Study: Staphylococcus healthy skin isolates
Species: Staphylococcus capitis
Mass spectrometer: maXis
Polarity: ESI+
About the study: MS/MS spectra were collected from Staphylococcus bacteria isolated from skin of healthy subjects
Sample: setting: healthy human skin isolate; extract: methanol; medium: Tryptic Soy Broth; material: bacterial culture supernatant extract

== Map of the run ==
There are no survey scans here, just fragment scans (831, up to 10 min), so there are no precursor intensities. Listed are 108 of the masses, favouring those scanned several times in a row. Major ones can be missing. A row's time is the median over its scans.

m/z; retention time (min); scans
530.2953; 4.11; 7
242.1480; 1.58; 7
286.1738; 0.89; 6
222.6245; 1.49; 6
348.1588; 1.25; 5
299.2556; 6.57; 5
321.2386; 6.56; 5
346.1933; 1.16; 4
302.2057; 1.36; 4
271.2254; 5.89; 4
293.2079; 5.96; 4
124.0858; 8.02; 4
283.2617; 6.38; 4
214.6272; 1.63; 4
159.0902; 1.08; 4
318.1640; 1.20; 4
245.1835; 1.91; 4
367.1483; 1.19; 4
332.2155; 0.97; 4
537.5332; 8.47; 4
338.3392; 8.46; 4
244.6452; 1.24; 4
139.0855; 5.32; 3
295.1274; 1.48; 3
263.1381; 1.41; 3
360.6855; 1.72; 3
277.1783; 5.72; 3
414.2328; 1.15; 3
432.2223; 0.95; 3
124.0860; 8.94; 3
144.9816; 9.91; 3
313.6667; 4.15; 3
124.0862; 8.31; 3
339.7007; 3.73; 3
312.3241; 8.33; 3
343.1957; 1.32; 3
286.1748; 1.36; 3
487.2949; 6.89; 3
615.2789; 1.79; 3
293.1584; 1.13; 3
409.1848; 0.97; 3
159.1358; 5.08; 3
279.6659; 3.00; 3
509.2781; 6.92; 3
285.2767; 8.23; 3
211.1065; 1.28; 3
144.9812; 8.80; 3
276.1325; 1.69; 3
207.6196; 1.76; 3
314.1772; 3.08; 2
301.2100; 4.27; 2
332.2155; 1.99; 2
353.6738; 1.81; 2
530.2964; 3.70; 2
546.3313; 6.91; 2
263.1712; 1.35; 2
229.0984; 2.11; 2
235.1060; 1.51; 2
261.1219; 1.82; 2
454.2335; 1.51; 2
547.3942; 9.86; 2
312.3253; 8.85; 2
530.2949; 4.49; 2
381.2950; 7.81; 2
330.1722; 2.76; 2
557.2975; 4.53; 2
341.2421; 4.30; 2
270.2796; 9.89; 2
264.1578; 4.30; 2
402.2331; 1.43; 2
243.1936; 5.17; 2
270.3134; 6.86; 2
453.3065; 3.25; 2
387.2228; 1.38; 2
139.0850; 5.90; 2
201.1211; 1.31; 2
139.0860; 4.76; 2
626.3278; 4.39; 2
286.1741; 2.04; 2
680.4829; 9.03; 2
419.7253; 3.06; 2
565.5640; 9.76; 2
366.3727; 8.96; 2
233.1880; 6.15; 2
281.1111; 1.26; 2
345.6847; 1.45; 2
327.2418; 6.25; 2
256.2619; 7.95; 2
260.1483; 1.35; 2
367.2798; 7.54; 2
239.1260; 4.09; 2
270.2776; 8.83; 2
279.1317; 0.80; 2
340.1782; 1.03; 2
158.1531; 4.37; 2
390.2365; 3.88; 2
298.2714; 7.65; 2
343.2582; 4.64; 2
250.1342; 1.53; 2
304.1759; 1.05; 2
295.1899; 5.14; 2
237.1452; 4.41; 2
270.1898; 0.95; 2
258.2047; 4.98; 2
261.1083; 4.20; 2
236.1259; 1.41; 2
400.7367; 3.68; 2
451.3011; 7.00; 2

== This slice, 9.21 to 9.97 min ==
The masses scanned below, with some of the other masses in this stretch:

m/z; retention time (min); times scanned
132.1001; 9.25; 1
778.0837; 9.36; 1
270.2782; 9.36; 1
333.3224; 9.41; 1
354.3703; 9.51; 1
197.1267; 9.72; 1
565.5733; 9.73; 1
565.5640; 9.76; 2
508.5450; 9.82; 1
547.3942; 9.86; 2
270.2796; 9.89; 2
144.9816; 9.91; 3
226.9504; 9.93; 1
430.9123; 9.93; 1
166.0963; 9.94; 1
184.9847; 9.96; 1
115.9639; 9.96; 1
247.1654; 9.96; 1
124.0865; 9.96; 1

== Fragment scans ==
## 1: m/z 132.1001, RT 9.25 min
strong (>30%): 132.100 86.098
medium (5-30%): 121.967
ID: Likely formula C6H13NO2 ([M+H]+, ion C6H14NO2+). This scan alone may not settle the call. Estimated probability 0.82.
Annotated peaks:
  86.098 C5H12N+ (CH2O2 lost)
  132.100 precursor
Possible structures for C6H13NO2 [M+H]+ (probability):
  Isoleucine, CCC(C)C(N)C(=O)O 28%
  Leucine, CC(C)CC(N)C(=O)O 4%
  something else 68%

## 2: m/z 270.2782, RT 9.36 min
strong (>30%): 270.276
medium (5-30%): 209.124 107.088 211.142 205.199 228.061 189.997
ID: Ion formula probably C17H36NO+. This scan alone may not settle the call.

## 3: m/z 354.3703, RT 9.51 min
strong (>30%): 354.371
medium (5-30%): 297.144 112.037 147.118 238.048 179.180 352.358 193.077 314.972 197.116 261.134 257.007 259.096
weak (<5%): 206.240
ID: Ion formula probably C23H48NO+. This scan alone may not settle the call.

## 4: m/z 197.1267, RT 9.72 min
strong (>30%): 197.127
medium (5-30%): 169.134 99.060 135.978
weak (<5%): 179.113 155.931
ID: Ion formula probably C10H17N2O2+.

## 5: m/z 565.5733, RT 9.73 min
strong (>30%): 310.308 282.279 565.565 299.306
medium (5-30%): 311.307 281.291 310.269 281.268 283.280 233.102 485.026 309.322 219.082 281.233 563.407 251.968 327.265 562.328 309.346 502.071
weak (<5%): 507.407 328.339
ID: Likely N-[2-(hexadecanoylamino)ethyl]octadecanamide, CCCCCCCCCCCCCCCCCC(=O)NCCNC(=O)CCCCCCCCCCCCCCC or a close isomer (C36H72N2O2, [M+H]+). Estimated probability 0.71.
Annotated peaks:
  282.279 C18H36NO+
  299.306 C18H39N2O+
  309.322 C20H41N2+
  310.308 C20H40NO+
  311.307 C19H39N2O+
  565.565 precursor

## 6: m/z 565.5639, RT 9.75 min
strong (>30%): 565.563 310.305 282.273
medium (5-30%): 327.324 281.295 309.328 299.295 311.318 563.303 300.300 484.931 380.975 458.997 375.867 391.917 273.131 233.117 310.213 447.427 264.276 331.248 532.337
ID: The ion is C36H73N2O2+. This scan alone may not settle the call.

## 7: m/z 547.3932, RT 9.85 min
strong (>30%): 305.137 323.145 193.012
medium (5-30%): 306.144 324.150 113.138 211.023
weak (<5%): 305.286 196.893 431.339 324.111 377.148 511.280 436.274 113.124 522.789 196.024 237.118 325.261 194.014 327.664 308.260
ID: Likely formula C33H54O6 ([M+H]+, ion C33H55O6+). Estimated probability 0.95.
Annotated peaks:
  193.012 C9H5O5+
  211.023 C9H7O6+
  305.137 C17H21O5+
  305.286 C21H37O+
  323.145 C17H23O6+
  431.339 C24H47O6+

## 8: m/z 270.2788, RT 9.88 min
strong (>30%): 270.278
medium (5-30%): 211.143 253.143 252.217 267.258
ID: Ion formula probably C17H36NO+. This scan alone may not settle the call.

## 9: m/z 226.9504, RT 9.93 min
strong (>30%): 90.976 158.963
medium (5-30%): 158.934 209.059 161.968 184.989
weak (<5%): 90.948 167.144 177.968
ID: Reads as salt cluster ion. Estimated probability 0.80.

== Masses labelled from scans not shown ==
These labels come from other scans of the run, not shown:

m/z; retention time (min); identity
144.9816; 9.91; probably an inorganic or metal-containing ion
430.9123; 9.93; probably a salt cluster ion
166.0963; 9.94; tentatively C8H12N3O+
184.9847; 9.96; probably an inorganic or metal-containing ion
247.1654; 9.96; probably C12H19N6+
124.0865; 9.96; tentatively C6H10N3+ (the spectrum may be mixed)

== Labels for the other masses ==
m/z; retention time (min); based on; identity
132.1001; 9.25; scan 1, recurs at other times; probably C6H13NO2 [M+H]+ (perhaps background, or a peak's tail)
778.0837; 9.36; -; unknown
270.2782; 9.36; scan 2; tentatively C17H36NO+
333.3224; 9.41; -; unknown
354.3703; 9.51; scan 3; tentatively C23H48NO+
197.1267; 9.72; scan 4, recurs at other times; tentatively C10H17N2O2+ (perhaps background, or a peak's tail)
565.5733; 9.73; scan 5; likely N-[2-(hexadecanoylamino)ethyl]octadecanamide or an isomer, C36H72N2O2 [M+H]+, usually a lab contaminant
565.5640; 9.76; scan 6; probably C36H73N2O2+
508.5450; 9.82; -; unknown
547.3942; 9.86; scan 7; probably C33H54O6 [M+H]+
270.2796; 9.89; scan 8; tentatively C17H36NO+
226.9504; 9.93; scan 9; probably a salt cluster ion
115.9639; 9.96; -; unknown